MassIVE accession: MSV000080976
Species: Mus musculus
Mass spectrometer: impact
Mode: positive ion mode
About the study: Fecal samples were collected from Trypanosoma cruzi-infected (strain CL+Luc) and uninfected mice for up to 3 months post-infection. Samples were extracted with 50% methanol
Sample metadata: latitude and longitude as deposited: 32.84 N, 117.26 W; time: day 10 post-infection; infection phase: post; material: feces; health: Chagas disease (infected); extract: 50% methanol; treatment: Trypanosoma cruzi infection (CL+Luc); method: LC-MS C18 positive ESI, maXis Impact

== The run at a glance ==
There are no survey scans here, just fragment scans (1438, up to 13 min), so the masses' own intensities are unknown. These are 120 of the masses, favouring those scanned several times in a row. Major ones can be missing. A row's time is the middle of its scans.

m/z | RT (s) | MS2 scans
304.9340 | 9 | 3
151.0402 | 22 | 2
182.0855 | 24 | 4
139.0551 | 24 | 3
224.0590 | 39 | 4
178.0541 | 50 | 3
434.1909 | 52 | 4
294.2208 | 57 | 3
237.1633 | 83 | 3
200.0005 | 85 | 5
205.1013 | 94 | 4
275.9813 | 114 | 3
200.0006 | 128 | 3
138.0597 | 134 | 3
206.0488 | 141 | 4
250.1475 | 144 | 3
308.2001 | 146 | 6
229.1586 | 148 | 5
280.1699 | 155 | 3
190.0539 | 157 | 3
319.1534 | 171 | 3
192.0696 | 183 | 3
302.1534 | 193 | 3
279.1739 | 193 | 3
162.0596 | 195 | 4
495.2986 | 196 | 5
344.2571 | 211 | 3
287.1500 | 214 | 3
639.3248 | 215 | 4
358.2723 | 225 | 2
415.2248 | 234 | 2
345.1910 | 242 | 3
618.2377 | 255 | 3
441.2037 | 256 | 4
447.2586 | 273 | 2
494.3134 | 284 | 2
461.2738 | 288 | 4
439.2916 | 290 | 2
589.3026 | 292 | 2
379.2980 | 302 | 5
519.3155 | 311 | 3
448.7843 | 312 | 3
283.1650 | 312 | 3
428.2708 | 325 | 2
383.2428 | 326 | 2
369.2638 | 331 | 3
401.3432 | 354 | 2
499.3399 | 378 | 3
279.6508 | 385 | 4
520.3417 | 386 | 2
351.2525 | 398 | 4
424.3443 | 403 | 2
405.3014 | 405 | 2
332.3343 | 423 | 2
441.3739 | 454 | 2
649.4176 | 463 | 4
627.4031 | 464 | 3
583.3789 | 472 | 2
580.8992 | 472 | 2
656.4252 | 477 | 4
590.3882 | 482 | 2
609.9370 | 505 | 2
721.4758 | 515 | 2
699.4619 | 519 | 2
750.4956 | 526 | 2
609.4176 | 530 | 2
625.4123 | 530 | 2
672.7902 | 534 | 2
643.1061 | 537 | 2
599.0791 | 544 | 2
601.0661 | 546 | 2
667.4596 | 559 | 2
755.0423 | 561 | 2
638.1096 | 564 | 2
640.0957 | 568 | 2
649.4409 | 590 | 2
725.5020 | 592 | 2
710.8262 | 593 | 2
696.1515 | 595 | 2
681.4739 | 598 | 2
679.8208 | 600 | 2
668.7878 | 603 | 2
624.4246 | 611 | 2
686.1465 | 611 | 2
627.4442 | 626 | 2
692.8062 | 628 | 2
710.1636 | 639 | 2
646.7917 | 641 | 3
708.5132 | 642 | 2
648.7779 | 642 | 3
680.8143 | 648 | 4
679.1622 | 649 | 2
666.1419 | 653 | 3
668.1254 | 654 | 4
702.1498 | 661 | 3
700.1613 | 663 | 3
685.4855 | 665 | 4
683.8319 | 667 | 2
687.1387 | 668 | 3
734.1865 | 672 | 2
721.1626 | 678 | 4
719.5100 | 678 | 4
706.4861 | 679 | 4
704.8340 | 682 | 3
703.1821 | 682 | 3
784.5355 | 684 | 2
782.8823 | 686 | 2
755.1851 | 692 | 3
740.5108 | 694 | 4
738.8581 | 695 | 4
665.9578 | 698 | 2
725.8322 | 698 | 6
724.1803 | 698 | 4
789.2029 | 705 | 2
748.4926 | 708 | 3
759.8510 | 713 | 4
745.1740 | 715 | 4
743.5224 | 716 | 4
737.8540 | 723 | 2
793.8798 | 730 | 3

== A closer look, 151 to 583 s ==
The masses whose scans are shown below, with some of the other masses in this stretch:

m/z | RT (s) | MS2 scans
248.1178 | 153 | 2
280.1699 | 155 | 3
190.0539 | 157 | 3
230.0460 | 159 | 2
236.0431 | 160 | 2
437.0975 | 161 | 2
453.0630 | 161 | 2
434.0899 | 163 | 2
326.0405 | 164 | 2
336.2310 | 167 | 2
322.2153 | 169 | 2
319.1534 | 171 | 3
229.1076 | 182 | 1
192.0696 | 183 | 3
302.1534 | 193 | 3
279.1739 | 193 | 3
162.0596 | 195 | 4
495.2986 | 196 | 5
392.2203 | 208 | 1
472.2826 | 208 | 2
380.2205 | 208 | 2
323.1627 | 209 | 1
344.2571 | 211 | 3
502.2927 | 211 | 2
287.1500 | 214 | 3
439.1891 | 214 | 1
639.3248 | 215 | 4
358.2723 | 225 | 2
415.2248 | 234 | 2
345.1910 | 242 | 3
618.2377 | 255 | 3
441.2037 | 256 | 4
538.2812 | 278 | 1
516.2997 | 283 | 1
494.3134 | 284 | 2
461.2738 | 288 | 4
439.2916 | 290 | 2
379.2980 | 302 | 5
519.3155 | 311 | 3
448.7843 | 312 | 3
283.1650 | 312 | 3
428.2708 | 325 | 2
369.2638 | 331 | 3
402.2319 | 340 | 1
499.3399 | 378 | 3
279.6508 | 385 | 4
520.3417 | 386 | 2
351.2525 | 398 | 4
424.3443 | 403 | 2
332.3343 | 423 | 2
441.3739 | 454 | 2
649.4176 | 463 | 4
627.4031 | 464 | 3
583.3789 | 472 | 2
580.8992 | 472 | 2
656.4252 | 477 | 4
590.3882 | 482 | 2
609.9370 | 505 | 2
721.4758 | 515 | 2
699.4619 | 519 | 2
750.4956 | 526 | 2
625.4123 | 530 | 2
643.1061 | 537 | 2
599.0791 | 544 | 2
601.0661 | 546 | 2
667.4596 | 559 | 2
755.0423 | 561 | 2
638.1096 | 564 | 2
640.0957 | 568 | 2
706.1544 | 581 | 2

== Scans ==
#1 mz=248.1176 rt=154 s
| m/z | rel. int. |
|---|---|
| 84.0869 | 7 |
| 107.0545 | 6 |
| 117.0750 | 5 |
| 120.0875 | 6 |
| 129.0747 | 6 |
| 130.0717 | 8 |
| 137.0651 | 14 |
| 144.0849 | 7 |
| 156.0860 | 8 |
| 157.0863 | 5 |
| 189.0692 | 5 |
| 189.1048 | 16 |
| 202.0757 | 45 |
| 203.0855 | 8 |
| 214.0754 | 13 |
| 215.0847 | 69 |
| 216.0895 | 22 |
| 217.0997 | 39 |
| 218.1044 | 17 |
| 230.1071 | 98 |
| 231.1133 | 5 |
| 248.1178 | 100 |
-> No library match. Formula: undetermined. Mass differences fit H2O to 230.1071, C2H6O to 202.0757.

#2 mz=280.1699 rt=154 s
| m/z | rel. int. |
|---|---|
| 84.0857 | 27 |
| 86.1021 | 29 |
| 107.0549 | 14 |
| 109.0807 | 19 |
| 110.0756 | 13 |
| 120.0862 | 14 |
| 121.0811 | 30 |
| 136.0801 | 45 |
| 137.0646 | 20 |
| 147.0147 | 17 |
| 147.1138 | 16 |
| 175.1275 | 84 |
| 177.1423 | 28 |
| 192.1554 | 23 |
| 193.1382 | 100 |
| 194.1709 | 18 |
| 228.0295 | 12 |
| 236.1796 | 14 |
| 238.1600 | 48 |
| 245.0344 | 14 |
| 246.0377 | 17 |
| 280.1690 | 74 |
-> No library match. Formula candidates: C11H26N3O3S+ 0.45. Mass differences fit C2H2O to 238.1600, CO2 to 236.1796, C3H2O3 to 194.1709.

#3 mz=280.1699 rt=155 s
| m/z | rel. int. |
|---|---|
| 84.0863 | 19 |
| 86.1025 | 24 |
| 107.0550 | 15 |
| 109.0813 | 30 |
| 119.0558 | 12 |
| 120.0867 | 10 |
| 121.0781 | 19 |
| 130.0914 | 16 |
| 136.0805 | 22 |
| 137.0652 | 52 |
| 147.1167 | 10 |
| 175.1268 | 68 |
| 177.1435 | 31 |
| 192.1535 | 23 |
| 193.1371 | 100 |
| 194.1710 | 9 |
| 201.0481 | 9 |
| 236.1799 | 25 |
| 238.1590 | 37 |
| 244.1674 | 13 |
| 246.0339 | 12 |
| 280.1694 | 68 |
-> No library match. Formula candidates: C11H26N3O3S+ 0.13. Mass differences fit C2H2O to 238.1590, CO2 to 236.1799.

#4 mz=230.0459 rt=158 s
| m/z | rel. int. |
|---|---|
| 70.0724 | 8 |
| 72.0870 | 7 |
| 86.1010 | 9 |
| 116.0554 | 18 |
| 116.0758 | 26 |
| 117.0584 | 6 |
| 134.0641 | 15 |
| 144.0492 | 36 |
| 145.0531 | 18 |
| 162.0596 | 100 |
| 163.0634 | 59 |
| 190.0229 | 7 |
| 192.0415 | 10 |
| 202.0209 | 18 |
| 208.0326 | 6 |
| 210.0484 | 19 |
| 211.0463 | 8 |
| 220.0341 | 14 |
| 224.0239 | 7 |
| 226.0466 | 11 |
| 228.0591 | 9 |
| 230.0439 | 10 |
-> Ion formula probably C7H13NNaO4S+. Another ion of the same compound would help confirm this.

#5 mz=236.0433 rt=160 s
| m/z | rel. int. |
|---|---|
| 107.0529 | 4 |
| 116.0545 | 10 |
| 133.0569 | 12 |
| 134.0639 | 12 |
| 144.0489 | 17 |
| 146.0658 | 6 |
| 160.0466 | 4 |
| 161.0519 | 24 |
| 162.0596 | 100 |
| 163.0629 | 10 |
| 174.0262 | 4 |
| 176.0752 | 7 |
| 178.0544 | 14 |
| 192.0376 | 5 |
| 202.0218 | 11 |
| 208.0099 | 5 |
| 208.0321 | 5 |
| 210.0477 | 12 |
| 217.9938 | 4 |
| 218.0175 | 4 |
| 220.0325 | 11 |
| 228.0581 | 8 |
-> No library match. Formula candidates: C8H14NO3S2+ 0.19.

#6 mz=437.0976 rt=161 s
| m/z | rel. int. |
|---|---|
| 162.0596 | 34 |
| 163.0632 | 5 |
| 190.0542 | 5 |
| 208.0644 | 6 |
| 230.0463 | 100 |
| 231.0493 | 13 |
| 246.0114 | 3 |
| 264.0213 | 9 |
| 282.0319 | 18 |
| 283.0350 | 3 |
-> Ion formula probably C20H18N2NaO8+.
Annotated peaks:
m/z 230.0463 C12H8NO4+

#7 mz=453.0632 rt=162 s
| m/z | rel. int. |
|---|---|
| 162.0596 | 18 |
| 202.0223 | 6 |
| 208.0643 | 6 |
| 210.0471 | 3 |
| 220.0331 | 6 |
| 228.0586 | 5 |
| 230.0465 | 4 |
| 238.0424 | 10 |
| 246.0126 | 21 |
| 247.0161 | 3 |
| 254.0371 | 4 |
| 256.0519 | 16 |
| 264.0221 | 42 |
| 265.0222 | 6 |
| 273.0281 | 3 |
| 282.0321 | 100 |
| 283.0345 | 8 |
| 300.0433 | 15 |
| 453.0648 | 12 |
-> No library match. Formula candidates: C18H17N2O10S+ 0.15.

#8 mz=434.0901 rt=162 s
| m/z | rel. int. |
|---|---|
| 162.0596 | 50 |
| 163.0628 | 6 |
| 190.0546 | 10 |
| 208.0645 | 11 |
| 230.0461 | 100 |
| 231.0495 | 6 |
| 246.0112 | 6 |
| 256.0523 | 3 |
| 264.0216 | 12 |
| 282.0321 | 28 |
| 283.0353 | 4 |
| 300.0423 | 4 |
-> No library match. Formula candidates: C15H20N3O10S+ 0.10.

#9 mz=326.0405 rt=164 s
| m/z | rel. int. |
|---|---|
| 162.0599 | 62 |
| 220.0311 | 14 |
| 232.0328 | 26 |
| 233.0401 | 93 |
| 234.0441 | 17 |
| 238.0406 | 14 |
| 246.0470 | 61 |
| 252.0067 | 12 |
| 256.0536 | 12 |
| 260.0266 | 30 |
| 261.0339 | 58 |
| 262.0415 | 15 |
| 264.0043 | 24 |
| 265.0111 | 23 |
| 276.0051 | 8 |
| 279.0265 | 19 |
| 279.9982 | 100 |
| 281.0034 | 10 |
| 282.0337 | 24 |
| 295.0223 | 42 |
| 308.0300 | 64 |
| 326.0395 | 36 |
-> Likely Urothion, CSc1c(C(O)CO)sc2nc3nc(N)[nH]c(=O)c3nc12 (C11H11N5O3S2, [M+H]+).
Possible structures for C11H11N5O3S2 [M+H]+ (probability):
Urothion, CSc1c(C(O)CO)sc2nc3nc(N)[nH]c(=O)c3nc12 80%
other 20%
Annotated peaks:
m/z 220.0311 C8H6N5OS+
m/z 238.0406 C8H8N5O2S+ loss of C3H4OS
m/z 256.0536 C8H10N5O3S+ loss of C3H2S
m/z 262.0415 C10H8N5O2S+ loss of CH4OS
m/z 276.0051 C10H6N5OS2+
m/z 279.9982 C9H6N5O2S2+ loss of C2H6O
m/z 308.0300 C11H10N5O2S2+ loss of H2O
m/z 326.0395 C11H12N5O3S2+ (precursor)

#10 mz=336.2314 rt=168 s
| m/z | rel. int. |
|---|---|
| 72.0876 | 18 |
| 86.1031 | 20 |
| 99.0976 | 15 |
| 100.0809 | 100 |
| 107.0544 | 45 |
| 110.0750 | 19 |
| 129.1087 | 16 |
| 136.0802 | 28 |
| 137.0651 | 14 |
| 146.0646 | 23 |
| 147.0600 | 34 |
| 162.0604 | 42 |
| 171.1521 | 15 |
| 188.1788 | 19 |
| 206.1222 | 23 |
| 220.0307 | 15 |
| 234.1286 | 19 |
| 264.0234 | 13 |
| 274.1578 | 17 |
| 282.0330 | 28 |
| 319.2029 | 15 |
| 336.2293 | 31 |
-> Ion formula probably C18H30N3O3+. A better scan would help confirm this. Much of the strong signal is not assigned to this ion.

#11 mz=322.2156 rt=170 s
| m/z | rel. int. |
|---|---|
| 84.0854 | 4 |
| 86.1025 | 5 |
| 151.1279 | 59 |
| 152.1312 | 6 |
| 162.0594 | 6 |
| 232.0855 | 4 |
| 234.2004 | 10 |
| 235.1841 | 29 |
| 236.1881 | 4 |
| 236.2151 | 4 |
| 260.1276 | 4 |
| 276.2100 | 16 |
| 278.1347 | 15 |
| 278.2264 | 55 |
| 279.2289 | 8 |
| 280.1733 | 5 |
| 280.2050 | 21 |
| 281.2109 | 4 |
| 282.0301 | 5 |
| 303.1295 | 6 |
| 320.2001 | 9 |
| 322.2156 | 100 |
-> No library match. Formula: undetermined. Mass differences fit C2H2O to 280.2050, CO2 to 278.2264, CH2O2 to 276.2100.

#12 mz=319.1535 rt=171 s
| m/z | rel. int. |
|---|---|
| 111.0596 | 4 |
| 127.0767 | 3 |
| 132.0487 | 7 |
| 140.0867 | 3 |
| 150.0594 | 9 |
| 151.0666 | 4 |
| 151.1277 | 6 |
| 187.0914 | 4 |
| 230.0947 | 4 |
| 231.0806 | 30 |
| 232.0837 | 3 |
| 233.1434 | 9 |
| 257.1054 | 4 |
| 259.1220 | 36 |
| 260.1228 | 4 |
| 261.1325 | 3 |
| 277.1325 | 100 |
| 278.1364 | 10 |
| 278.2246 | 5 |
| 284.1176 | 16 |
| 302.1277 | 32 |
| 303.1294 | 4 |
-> Ion formula probably C14H19N6O3+. A better scan would help confirm this.
Annotated peaks:
m/z 230.0947 C12H12N3O2+ loss of C2H7N3O
m/z 259.1220 C13H15N4O2+ loss of CH4N2O
m/z 277.1325 C13H17N4O3+ loss of CH2N2
m/z 284.1176 C14H14N5O2+ loss of H2O + NH3
m/z 302.1277 C14H16N5O3+ loss of NH3

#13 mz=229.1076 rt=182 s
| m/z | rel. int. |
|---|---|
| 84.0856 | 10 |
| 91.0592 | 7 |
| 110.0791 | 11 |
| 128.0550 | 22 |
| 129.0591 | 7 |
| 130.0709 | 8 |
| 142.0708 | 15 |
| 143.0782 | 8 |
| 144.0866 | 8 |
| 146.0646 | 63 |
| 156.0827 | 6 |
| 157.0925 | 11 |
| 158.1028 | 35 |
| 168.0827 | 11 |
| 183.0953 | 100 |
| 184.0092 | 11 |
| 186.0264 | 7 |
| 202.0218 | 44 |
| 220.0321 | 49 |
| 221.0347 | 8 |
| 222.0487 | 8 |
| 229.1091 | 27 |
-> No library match. Formula: undetermined.

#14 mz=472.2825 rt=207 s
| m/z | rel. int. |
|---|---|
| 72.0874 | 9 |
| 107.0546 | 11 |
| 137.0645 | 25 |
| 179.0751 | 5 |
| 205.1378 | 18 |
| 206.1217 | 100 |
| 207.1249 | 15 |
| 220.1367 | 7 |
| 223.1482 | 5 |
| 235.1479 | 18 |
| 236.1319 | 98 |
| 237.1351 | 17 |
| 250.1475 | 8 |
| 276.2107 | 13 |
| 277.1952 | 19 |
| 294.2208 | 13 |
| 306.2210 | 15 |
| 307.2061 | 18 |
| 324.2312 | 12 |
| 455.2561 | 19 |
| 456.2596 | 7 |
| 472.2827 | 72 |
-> Ion formula probably C26H38N3O5+.
Possible structures for C26H37N3O5 [M+H]+ (probability):
COc1cc(CCC(=O)NCCCN(CCCCN)C(=O)CCc2ccc(O)cc2)ccc1O (in silico) 7%
COc1cc(CCC(=O)NCCCCNCCCNC(=O)CCc2ccc(O)cc2)ccc1O (in silico) 3%
other 90%
Annotated peaks:
m/z 223.1482 C17H19+
m/z 235.1479 C18H19+
m/z 455.2561 C26H35N2O5+ loss of NH3
m/z 472.2827 C26H38N3O5+ (precursor)

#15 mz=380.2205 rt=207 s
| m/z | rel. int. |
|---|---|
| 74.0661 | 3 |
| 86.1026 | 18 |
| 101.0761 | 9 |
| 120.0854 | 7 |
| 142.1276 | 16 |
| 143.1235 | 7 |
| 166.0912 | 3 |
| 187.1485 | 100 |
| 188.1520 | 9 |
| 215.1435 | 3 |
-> Likely formula C19H29N3O5 ([M+H]+, ion C19H30N3O5+).
Possible structures for C19H29N3O5 [M+H]+ (probability):
Thr-Leu-Phe, CC(C)CC(NC(=O)C(N)C(C)O)C(=O)NC(Cc1ccccc1)C(=O)O 12%
Thr-Ile-Phe, CCC(C)C(NC(=O)C(N)C(C)O)C(=O)NC(Cc1ccccc1)C(=O)O 11%
other 77%
Annotated peaks:
m/z 187.1485 C14H19+

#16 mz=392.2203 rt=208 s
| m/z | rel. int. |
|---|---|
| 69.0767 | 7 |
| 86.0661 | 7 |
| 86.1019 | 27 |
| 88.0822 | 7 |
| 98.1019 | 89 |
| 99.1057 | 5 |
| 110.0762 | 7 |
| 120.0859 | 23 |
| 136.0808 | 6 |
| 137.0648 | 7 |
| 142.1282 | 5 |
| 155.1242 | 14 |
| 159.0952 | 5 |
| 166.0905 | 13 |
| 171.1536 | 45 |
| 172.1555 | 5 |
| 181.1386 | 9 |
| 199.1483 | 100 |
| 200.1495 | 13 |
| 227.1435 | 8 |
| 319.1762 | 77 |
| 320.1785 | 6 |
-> Ion formula probably C20H30N3O5+. A better scan would help confirm this.

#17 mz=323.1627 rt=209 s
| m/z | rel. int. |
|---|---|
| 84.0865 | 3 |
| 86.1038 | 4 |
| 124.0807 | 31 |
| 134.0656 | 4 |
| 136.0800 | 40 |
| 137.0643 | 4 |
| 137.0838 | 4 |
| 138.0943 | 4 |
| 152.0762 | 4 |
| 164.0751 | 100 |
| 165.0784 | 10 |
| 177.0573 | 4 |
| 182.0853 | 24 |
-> Ion formula probably C16H23N2O5+. Much of the strong signal is not assigned to this ion.

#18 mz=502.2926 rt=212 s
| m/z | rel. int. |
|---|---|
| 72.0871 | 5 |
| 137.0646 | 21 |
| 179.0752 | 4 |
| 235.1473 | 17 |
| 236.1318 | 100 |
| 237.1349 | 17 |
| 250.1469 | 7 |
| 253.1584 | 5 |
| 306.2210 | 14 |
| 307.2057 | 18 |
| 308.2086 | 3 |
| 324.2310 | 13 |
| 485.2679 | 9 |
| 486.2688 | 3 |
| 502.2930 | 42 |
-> Ion formula probably C27H40N3O6+.
Possible structures for C27H39N3O6 [M+H]+ (probability):
COc1cc(CCC(=O)NCCCN(CCCCN)C(=O)CCc2ccc(O)c(OC)c2)ccc1O (in silico) 9%
COc1cc(CCC(=O)NCCCCNCCCNC(=O)CCc2ccc(O)c(OC)c2)ccc1O (in silico) 4%
other 87%
Annotated peaks:
m/z 250.1469 C14H20NO3+
m/z 324.2310 C17H30N3O3+
m/z 485.2679 C27H37N2O6+ loss of NH3
m/z 502.2930 C27H40N3O6+ (precursor)

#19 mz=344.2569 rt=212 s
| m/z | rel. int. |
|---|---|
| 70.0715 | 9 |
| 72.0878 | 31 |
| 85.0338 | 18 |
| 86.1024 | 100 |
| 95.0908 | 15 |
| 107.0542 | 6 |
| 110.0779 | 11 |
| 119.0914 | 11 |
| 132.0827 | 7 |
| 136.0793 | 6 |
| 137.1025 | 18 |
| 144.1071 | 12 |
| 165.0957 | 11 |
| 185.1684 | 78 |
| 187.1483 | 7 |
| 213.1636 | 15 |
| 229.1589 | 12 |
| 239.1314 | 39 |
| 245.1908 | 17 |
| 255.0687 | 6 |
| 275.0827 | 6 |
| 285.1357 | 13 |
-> Likely formula C17H33N3O4 ([M+H]+, ion C17H34N3O4+). Much of the strong signal is not assigned to this ion.

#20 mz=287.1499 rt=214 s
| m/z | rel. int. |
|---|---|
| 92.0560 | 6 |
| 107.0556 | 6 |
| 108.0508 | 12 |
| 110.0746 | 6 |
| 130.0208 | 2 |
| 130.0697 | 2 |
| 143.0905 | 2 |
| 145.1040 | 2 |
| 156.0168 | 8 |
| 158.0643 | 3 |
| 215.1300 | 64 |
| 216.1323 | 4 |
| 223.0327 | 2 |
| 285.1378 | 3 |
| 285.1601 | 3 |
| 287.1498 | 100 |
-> Likely formula C12H24O6 ([M+Na]+, ion C12H24NaO6+). A better scan would help confirm this.
Possible structures for C12H24O6 [M+Na]+ (probability):
3-[2-[2-(2-propoxyethoxy)ethoxy]ethoxy]propanoic acid, CCCOCCOCCOCCOCCC(=O)O 39%
other 61%
Annotated peaks:
m/z 215.1300 C11H19O4+
m/z 287.1498 C12H24NaO6+ (precursor)

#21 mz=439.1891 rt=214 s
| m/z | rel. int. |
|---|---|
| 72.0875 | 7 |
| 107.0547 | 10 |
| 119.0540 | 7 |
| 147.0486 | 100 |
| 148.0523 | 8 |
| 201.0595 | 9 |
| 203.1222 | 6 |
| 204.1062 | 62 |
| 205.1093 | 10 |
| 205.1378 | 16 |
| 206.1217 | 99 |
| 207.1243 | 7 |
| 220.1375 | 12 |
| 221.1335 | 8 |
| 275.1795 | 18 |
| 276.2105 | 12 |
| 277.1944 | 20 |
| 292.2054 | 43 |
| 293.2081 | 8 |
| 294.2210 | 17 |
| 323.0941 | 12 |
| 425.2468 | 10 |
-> Ion formula probably C24H27N2O6+. A better scan would help confirm this. Much of the strong signal is not assigned to this ion.

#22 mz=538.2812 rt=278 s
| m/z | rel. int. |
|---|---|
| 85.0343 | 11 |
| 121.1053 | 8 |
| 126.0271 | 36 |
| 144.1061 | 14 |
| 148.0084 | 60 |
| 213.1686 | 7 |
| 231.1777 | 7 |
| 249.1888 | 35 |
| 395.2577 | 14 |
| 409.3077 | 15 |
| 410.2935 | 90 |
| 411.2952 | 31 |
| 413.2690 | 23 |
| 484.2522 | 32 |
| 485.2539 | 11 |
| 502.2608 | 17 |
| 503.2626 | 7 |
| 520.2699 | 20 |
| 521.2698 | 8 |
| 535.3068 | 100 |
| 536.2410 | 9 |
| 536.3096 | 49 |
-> The ion is C26H45NNaO7S+.
Annotated peaks:
m/z 148.0084 C4H6NO3S+
m/z 213.1686 C13H25S+
m/z 520.2699 C26H43NNaO6S+ loss of H2O

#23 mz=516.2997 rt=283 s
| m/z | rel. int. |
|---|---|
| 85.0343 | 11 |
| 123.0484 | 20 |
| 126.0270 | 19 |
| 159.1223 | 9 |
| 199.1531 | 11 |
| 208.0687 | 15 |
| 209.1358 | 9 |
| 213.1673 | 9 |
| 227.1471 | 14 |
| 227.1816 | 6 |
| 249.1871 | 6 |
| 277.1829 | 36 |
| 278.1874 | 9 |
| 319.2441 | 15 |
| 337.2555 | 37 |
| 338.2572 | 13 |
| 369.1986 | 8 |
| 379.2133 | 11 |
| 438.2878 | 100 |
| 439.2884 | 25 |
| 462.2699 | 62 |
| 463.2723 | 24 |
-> Likely Taurocholic acid, CC(CCC(=O)NCCS(=O)(=O)O)C1CCC2C3C(O)CC4CC(O)CCC4(C)C3CC(O)C12C or a close isomer (C26H45NO7S, [M+H]+). Class: Steroids and steroid derivatives.
Possible structures for C26H45NO7S [M+H]+ (probability):
Taurocholic acid, CC(CCC(=O)NCCS(=O)(=O)O)C1CCC2C3C(O)CC4CC(O)CCC4(C)C3CC(O)C12C 20%
CC(CCC(=O)NCCS(=O)(=O)O)C1CCC2C3(O)CCC4CC(O)CCC4(C)C3CC(O)C12C 10%
CC(CCC(=O)NCCS(=O)(=O)O)C1CCC2(O)C3C(O)CC4CC(O)CCC4(C)C3CCC12C 4%
CC(CCC(=O)NCCS(=O)(=O)O)C1CCC2C3C(O)CC4CC(O)CCC4(C)C3C(O)CC12C 3%
other 63%
Annotated peaks:
m/z 123.0484 C4H11O2S+
m/z 159.1223 C9H19S+
m/z 199.1531 C12H23S+
m/z 209.1358 C13H21S+
m/z 213.1673 C13H25S+
m/z 227.1471 C13H23OS+
m/z 227.1816 C17H23+
m/z 249.1871 C16H25O2+
m/z 319.2441 C24H31+
m/z 369.1986 C16H33O7S+
m/z 379.2133 C21H31O6+
m/z 462.2699 C26H40NO4S+ loss of 3 H2O

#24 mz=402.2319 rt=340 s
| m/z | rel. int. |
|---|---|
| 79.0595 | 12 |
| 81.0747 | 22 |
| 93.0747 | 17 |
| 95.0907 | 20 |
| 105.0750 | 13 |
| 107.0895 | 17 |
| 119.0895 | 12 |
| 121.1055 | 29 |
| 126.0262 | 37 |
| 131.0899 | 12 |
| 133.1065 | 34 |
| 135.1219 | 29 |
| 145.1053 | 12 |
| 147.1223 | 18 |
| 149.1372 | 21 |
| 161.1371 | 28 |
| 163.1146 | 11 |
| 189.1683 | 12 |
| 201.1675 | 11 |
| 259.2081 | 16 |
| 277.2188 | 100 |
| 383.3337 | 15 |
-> Ion formula probably C20H36NO5S+.
Annotated peaks:
m/z 105.0750 C5H13S+
m/z 119.0895 C6H15S+
m/z 131.0899 C7H15S+
m/z 133.1065 C7H17S+
m/z 145.1053 C8H17S+
m/z 147.1223 C8H19S+
m/z 161.1371 C9H21S+
m/z 163.1146 C8H19OS+
m/z 189.1683 C11H25S+
m/z 201.1675 C12H25S+

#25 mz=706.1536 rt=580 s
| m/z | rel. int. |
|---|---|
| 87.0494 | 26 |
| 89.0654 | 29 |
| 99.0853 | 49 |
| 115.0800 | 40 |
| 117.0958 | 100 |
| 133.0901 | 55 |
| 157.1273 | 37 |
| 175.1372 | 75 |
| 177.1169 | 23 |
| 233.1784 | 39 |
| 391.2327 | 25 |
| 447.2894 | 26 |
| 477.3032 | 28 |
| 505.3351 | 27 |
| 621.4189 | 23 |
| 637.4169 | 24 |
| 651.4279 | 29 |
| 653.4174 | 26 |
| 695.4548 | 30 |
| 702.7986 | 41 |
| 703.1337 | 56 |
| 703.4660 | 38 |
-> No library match. Formula: undetermined.

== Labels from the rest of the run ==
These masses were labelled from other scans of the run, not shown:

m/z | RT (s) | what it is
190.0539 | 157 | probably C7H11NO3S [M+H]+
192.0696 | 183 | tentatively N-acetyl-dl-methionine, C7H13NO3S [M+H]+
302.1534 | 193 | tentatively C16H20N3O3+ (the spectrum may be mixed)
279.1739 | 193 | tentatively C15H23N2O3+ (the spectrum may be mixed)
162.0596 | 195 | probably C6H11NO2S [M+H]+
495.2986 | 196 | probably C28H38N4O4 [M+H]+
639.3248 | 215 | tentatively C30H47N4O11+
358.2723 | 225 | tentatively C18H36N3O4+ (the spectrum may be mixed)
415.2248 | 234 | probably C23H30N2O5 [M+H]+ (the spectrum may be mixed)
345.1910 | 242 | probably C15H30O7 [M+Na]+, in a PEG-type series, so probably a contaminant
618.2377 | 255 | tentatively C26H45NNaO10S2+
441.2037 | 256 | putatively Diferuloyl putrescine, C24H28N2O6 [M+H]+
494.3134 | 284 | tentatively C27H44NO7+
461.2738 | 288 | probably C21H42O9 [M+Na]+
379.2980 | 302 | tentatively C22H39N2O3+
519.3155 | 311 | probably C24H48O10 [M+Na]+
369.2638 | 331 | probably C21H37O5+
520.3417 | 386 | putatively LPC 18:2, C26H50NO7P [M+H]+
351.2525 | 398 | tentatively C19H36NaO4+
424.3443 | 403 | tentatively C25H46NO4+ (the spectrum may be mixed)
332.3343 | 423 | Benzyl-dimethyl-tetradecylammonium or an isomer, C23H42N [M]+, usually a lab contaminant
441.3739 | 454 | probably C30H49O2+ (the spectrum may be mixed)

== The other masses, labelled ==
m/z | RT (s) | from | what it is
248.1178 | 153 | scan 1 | not assigned
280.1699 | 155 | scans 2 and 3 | not assigned
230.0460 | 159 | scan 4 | tentatively C7H13NNaO4S+
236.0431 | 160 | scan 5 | not assigned
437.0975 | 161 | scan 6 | tentatively C20H18N2NaO8+
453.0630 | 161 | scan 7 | not assigned
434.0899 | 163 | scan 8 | not assigned
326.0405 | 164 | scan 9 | likely Urothion, C11H11N5O3S2 [M+H]+
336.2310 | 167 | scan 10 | tentatively C18H30N3O3+ (the spectrum may be mixed)
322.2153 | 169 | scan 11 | not assigned
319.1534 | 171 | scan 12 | tentatively C14H19N6O3+
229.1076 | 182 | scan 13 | not assigned
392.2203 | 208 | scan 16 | tentatively C20H30N3O5+
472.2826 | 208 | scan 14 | tentatively C26H38N3O5+
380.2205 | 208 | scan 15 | probably C19H29N3O5 [M+H]+
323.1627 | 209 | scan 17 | tentatively C16H23N2O5+ (the spectrum may be mixed)
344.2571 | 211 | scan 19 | probably C17H33N3O4 [M+H]+ (the spectrum may be mixed)
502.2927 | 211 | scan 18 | tentatively C27H40N3O6+
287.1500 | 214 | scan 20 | probably C12H24O6 [M+Na]+
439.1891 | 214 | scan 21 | tentatively C24H27N2O6+ (the spectrum may be mixed)
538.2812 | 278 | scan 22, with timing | probably [M+Na]+ of the molecule that gives 516.2997 (likely Taurocholic acid or an isomer)
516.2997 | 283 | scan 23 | likely Taurocholic acid or an isomer, C26H45NO7S [M+H]+
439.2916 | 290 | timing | probably [M+H]+ of the molecule that gives 461.2738 (C21H42O9)
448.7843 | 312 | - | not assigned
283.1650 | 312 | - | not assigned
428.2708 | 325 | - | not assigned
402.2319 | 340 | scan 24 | tentatively C20H36NO5S+
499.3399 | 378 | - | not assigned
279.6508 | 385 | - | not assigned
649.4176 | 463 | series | likely a PEG-type polymer or detergent, one of a series 44.026 Da apart in neutral mass
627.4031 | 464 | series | likely a PEG-type polymer or detergent, one of a series 44.026 Da apart in neutral mass
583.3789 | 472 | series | likely a PEG-type polymer or detergent, one of a series 44.026 Da apart in neutral mass
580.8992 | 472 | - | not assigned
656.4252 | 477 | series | likely a PEG-type polymer or detergent, one of a series 44.026 Da apart in neutral mass
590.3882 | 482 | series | likely a PEG-type polymer or detergent, one of a series 44.026 Da apart in neutral mass
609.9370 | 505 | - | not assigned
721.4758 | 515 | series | likely a PEG-type polymer or detergent, one of a series 44.026 Da apart in neutral mass
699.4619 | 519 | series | likely a PEG-type polymer or detergent, one of a series 44.026 Da apart in neutral mass
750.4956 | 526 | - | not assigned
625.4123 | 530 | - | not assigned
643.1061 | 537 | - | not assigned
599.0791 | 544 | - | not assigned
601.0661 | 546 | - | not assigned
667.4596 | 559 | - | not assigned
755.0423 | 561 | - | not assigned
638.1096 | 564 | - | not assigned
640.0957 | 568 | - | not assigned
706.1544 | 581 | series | likely a PEG-type polymer or detergent, one of a series 44.026 Da apart in neutral mass

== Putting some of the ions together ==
- At 283 s, 2 masses probably come from one molecule, likely Taurocholic acid or an isomer (C26H45NO7S): 516.2997 [M+H]+ and 538.2812 [M+Na]+.
- At 288 s, 2 masses probably come from one molecule, C21H42O9: 461.2738 [M+Na]+ and 439.2916 [M+H]+.